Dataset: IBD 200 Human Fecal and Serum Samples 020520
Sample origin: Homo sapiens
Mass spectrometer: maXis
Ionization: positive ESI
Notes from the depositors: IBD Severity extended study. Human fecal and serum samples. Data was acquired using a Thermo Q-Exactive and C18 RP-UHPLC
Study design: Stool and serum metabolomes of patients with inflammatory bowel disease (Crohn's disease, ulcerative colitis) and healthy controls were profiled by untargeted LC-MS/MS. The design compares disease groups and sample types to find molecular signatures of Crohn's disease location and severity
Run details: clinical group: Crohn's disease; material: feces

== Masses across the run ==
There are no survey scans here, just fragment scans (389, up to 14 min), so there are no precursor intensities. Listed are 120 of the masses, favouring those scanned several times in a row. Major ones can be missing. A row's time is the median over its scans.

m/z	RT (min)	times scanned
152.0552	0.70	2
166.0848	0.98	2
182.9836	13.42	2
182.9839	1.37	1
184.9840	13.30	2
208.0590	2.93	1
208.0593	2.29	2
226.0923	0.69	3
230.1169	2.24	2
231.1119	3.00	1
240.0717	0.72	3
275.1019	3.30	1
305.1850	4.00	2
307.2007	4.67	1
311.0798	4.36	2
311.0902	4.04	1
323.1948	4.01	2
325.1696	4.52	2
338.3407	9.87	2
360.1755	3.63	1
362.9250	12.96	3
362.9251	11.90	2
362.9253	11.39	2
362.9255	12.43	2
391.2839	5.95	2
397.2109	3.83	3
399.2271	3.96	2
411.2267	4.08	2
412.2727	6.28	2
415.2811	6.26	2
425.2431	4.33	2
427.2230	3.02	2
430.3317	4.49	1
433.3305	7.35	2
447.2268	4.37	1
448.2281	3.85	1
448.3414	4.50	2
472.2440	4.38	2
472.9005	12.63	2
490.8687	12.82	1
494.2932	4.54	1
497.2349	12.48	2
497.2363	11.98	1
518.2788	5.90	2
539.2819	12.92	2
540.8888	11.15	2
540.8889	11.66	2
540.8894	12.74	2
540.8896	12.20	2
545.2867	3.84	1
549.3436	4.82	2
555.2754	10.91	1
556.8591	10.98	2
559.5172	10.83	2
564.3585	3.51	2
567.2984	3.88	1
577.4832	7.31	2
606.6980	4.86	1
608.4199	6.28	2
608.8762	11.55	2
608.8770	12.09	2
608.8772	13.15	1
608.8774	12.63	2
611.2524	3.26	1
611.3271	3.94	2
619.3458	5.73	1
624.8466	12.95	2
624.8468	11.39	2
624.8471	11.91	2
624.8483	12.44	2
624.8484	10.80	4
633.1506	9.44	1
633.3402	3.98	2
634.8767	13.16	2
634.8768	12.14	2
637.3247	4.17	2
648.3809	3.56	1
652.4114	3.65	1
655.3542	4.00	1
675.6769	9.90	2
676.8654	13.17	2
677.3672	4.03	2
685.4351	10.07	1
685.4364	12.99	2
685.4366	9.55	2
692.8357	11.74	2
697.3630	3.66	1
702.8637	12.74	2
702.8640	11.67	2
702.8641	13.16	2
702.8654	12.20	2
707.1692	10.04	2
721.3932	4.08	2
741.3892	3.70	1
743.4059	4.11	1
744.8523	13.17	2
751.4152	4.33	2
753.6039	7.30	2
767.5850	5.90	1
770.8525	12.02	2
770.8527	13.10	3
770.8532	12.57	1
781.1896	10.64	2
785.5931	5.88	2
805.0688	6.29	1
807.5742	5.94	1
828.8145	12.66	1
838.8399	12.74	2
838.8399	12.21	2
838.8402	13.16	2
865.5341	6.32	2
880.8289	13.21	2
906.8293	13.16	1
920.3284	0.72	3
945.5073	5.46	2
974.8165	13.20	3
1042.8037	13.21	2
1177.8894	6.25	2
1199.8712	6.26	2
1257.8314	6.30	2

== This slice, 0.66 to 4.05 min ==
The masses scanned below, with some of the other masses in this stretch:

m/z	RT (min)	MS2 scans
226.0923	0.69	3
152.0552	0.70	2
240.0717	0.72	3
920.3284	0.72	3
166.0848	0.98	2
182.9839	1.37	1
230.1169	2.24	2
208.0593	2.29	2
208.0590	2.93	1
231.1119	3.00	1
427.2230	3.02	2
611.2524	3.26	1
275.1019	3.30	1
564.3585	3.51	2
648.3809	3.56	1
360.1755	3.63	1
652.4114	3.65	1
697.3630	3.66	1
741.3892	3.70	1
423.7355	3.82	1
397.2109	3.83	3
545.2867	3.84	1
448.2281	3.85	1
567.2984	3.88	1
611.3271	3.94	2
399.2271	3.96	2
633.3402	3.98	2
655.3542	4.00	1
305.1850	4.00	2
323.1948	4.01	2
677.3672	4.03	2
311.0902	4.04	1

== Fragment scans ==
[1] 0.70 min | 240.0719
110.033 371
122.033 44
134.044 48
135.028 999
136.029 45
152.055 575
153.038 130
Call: Likely 9-Carboxymethoxymethylguanine, Nc1nc2c(ncn2COCC(=O)O)c(=O)[nH]1 (C8H9N5O4, [M+H]+). Likely class: Imidazopyrimidines.
Ranked candidates for C8H9N5O4 [M+H]+: 9-Carboxymethoxymethylguanine, Nc1nc2c(ncn2COCC(=O)O)c(=O)[nH]1, p=79% | 2-[[(6-oxo-1,7-dihydropurin-2-yl)amino]methoxy]acetic acid, O=C(O)COCNc1nc2nc[nH]c2c(=O)[nH]1, p=4% | something else, p=17%
Fragment ions: 153.038 = C5H5N4O2+ loss of C3H5NO2 | 152.055 = C5H6N5O+ protonated guanine | 135.028 = C5H3N4O+ | 122.033 = C5H4N3O+ | 110.033 = C4H4N3O+

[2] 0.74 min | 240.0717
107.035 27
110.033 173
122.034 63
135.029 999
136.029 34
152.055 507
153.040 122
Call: Likely 9-Carboxymethoxymethylguanine, Nc1nc2c(ncn2COCC(=O)O)c(=O)[nH]1 (C8H9N5O4, [M+H]+).
Ranked candidates for C8H9N5O4 [M+H]+: 9-Carboxymethoxymethylguanine, Nc1nc2c(ncn2COCC(=O)O)c(=O)[nH]1, p=79% | 2-[[(6-oxo-1,7-dihydropurin-2-yl)amino]methoxy]acetic acid, O=C(O)COCNc1nc2nc[nH]c2c(=O)[nH]1, p=4% | something else, p=17%
Fragment ions: 152.055 = C5H6N5O+ protonated guanine | 135.029 = C5H3N4O+ | 122.034 = C5H4N3O+ | 110.033 = C4H4N3O+

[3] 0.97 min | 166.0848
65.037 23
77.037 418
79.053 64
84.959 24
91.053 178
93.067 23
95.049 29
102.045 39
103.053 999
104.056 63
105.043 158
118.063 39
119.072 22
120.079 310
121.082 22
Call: Tentatively Phenylalanine, NC(Cc1ccccc1)C(=O)O (C9H11NO2, [M+H]+).
Ranked candidates for C9H11NO2 [M+H]+: Phenylalanine, NC(Cc1ccccc1)C(=O)O, p=67% | something else, p=33%
Fragment ions: 120.079 = C8H10N+ loss of CH2O2 | 103.053 = C8H7+ loss of CH5NO2 | 91.053 = C7H7+ loss of C2H5NO2 | 79.053 = C6H7+ loss of C3H5NO2 | 77.037 = C6H5+ loss of C3H7NO2

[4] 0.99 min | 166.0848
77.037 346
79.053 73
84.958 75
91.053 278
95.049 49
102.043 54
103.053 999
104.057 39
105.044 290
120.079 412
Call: C9H12NO2+; most likely C9H11NO2 as [M+H]+. No structure assigned. This scan alone may not settle the call.
Ranked candidates for C9H11NO2 [M+H]+: Phenylalanine, NC(Cc1ccccc1)C(=O)O, p=49% | something else, p=51%
Fragment ions: 120.079 = C8H10N+ loss of CH2O2 | 103.053 = C8H7+ loss of CH5NO2 | 95.049 = C6H7O+ loss of C3H5NO | 91.053 = C7H7+ loss of C2H5NO2 | 79.053 = C6H7+ loss of C3H5NO2 | 77.037 = C6H5+ loss of C3H7NO2

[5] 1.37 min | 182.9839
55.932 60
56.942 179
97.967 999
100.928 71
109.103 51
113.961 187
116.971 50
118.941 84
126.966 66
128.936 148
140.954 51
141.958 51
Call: Likely inorganic or metal-containing ion.

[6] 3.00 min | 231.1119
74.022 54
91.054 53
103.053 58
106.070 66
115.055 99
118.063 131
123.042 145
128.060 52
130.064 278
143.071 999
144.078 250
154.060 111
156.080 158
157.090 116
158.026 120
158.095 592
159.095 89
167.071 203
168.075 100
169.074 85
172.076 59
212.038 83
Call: Tentatively Tetrahydroharman-3-carboxylic acid, CC1NC(C(=O)O)Cc2c1[nH]c1ccccc21 (C13H14N2O2, [M+H]+). Likely class: Harmala alkaloids.
Ranked candidates for C13H14N2O2 [M+H]+: Tetrahydroharman-3-carboxylic acid, CC1NC(C(=O)O)Cc2c1[nH]c1ccccc21, p=70% | CC1c2c([nH]c3ccccc23)CNC1C(=O)O, p=4% | something else, p=26%
Fragment ions: 169.074 = C11H9N2+ loss of C2H6O2 | 158.095 = C11H12N+ loss of C2H3NO2 | 156.080 = C11H10N+ loss of C2H5NO2 | 144.078 = C10H10N+ loss of C3H5NO2 | 130.064 = C9H8N+ | 123.042 = C7H7O2+ | 118.063 = C8H8N+ | 115.055 = C9H7+ | 103.053 = C8H7+ | 91.054 = C7H7+ | 74.022 = C2H4NO2+

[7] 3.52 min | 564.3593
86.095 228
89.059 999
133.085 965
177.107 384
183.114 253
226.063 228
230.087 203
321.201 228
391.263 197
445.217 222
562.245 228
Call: Tentative composition C24H54NO13+.
Fragment ions: 183.114 = C14H15+ | 133.085 = C6H13O3+ | 89.059 = C4H9O2+

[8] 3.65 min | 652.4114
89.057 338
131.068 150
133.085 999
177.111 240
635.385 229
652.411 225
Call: Likely HO-PEG14-OH, OCCOCCOCCOCCOCCOCCOCCOCCOCCOCCOCCOCCOCCOCCO (C28H58O15, [M+NH4]+). Likely class: Organooxygen compounds.
Ranked candidates for C28H58O15 [M+NH4]+: HO-PEG14-OH, OCCOCCOCCOCCOCCOCCOCCOCCOCCOCCOCCOCCOCCOCCO, p=77% | something else, p=23%
Fragment ions: 652.411 = precursor | 635.385 = C28H59O15+ loss of NH3 | 177.111 = C8H17O4+ from *CCOCCOCCOCCO | 133.085 = C6H13O3+ from *CCOCCOCCO | 131.068 = C6H11O3+ | 89.057 = C4H9O2+ from *CCOCCO

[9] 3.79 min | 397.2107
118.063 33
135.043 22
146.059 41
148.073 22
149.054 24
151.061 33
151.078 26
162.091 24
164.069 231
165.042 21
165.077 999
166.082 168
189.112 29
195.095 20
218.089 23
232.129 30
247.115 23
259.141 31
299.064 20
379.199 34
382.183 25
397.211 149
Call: Tentative composition C23H29N2O4+.
Fragment ions: 397.211 = precursor | 164.069 = C9H10NO2+ | 146.059 = C9H8NO+

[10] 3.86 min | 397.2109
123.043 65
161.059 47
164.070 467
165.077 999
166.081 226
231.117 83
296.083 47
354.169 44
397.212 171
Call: Tentative composition C23H29N2O4+.
Fragment ions: 397.212 = precursor | 354.169 = C21H24NO4+ loss of C2H5N | 231.117 = C18H15+ | 164.070 = C9H10NO2+ | 161.059 = C10H9O2+ | 123.043 = C7H7O2+

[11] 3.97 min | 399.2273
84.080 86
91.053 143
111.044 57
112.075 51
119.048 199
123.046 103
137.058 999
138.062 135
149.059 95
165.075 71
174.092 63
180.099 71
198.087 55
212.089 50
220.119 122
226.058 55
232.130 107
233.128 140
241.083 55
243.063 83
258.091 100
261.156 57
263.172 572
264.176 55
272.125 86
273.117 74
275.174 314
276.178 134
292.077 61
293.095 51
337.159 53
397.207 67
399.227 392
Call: C23H31N2O4+; most likely C23H30N2O4 as [M+H]+. No structure assigned.
Fragment ions: 399.227 = precursor | 272.125 = C16H18NO3+ | 263.172 = C15H23N2O2+ | 261.156 = C15H21N2O2+ | 243.063 = C14H11O4+ | 241.083 = C15H13O3+ | 232.130 = C14H18NO2+ | 212.089 = C10H14NO4+ | 198.087 = C13H12NO+ | 180.099 = C10H14NO2+ | 149.059 = C9H9O2+ | 137.058 = C8H9O2+ | 119.048 = C8H7O+ | 112.075 = C6H10NO+ | 111.044 = C6H7O2+ | 91.053 = C7H7+ | 84.080 = C5H10N+

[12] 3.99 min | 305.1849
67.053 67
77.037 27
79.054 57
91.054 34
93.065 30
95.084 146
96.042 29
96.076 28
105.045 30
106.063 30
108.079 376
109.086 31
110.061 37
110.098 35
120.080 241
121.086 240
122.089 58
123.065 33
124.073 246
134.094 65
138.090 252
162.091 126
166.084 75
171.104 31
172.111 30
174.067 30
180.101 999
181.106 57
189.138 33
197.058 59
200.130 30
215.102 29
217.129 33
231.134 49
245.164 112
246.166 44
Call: Tentative composition C17H25N2O3+.
Fragment ions: 245.164 = C15H21N2O+ loss of C2H4O2 | 231.134 = C15H19O2+ loss of C2H6N2O | 180.101 = C10H14NO2+ | 166.084 = C9H12NO2+ | 162.091 = C10H12NO+ | 138.090 = C8H12NO+ | 134.094 = C9H12N+ | 124.073 = C7H10NO+ | 121.086 = C5H13O3+ | 120.080 = C8H10N+ | 108.079 = C7H10N+ | 95.084 = C7H11+ | 79.054 = C6H7+ | 67.053 = C5H7+

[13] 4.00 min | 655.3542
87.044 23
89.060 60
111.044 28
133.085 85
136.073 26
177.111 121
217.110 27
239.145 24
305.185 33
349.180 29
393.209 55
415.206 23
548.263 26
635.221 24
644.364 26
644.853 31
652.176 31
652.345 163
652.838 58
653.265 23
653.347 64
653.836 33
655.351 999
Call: Tentative composition C30H55O15+. This scan alone may not settle the call.
Fragment ions: 655.351 = precursor | 393.209 = C18H33O9+ | 305.185 = C22H25O+ | 239.145 = C10H23O6+ | 177.111 = C8H17O4+ | 133.085 = C6H13O3+ | 111.044 = C6H7O2+ | 89.060 = C4H9O2+ | 87.044 = C4H7O2+

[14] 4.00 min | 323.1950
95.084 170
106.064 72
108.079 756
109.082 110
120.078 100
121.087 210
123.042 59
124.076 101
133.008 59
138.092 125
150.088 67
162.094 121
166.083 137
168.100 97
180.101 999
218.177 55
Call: Tentative composition C17H27N2O4+.
Fragment ions: 180.101 = C10H14NO2+ | 168.100 = C9H14NO2+ | 166.083 = C9H12NO2+ | 150.088 = C9H12NO+ | 138.092 = C8H12NO+ | 124.076 = C7H10NO+ | 123.042 = C7H7O2+ | 108.079 = C7H10N+ | 106.064 = C7H8N+ | 95.084 = C7H11+

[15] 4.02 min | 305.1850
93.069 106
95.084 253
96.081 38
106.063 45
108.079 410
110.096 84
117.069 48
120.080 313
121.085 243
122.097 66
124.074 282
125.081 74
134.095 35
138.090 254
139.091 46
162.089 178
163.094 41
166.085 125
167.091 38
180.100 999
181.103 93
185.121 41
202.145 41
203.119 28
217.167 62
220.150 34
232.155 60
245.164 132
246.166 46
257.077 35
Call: Ion formula C17H25N2O3+; adduct and structure open. This scan alone may not settle the call.
Fragment ions: 245.164 = C15H21N2O+ loss of C2H4O2 | 217.167 = C14H21N2+ loss of C3H4O3 | 180.100 = C10H14NO2+ | 166.085 = C9H12NO2+ | 162.089 = C10H12NO+ | 138.090 = C8H12NO+ | 124.074 = C7H10NO+ | 122.097 = C8H12N+ | 121.085 = C5H13O3+ | 120.080 = C8H10N+ | 117.069 = C9H9+ | 110.096 = C7H12N+ | 108.079 = C7H10N+ | 106.063 = C7H8N+ | 95.084 = C7H11+ | 93.069 = C7H9+

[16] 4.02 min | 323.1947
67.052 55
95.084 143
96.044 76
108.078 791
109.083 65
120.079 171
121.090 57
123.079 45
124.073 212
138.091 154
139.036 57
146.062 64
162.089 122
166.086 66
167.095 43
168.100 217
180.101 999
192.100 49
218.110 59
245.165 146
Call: Tentative composition C17H27N2O4+.
Fragment ions: 245.165 = C15H21N2O+ loss of C2H6O3 | 192.100 = C11H14NO2+ | 180.101 = C10H14NO2+ | 168.100 = C9H14NO2+ | 166.086 = C9H12NO2+ | 162.089 = C10H12NO+ | 139.036 = C7H7O3+ | 138.091 = C8H12NO+ | 124.073 = C7H10NO+ | 123.079 = C8H11O+ | 120.079 = C8H10N+ | 108.078 = C7H10N+ | 96.044 = C5H6NO+ | 95.084 = C7H11+ | 67.052 = C5H7+

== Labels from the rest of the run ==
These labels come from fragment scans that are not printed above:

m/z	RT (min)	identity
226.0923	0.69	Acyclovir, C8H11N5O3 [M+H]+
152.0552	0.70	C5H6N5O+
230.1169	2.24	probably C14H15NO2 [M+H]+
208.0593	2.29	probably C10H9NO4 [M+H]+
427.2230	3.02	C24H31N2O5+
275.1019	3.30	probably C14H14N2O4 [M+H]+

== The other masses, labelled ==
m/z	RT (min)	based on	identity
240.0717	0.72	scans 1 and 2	likely 9-Carboxymethoxymethylguanine, C8H9N5O4 [M+H]+
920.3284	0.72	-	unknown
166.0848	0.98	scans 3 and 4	tentatively Phenylalanine, C9H11NO2 [M+H]+
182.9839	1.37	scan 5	probably an inorganic or metal-containing ion
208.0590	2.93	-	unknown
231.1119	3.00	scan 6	tentatively Tetrahydroharman-3-carboxylic acid, C13H14N2O2 [M+H]+
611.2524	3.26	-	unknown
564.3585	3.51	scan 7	tentatively C24H54NO13+
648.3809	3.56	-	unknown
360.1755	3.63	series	probably an ethoxylated polymer, in a series with steps of C2H4O
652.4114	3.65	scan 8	likely HO-PEG14-OH, C28H58O15 [M+NH4]+, usually a lab contaminant
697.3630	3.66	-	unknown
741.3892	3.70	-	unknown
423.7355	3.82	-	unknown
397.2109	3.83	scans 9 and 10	tentatively C23H29N2O4+
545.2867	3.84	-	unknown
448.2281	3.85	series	probably an ethoxylated polymer, in a series with steps of C2H4O
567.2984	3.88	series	probably an ethoxylated polymer, in a series with steps of C2H4O
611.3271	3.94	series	probably an ethoxylated polymer, in a series with steps of C2H4O
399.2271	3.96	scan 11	probably C23H30N2O4 [M+H]+
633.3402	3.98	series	probably an ethoxylated polymer, in a series with steps of C2H4O
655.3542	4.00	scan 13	tentatively C30H55O15+, in a PEG-type series, so probably a contaminant
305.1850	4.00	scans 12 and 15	tentatively C17H25N2O3+
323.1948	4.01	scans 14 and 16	tentatively C17H27N2O4+
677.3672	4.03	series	probably an ethoxylated polymer, in a series with steps of C2H4O
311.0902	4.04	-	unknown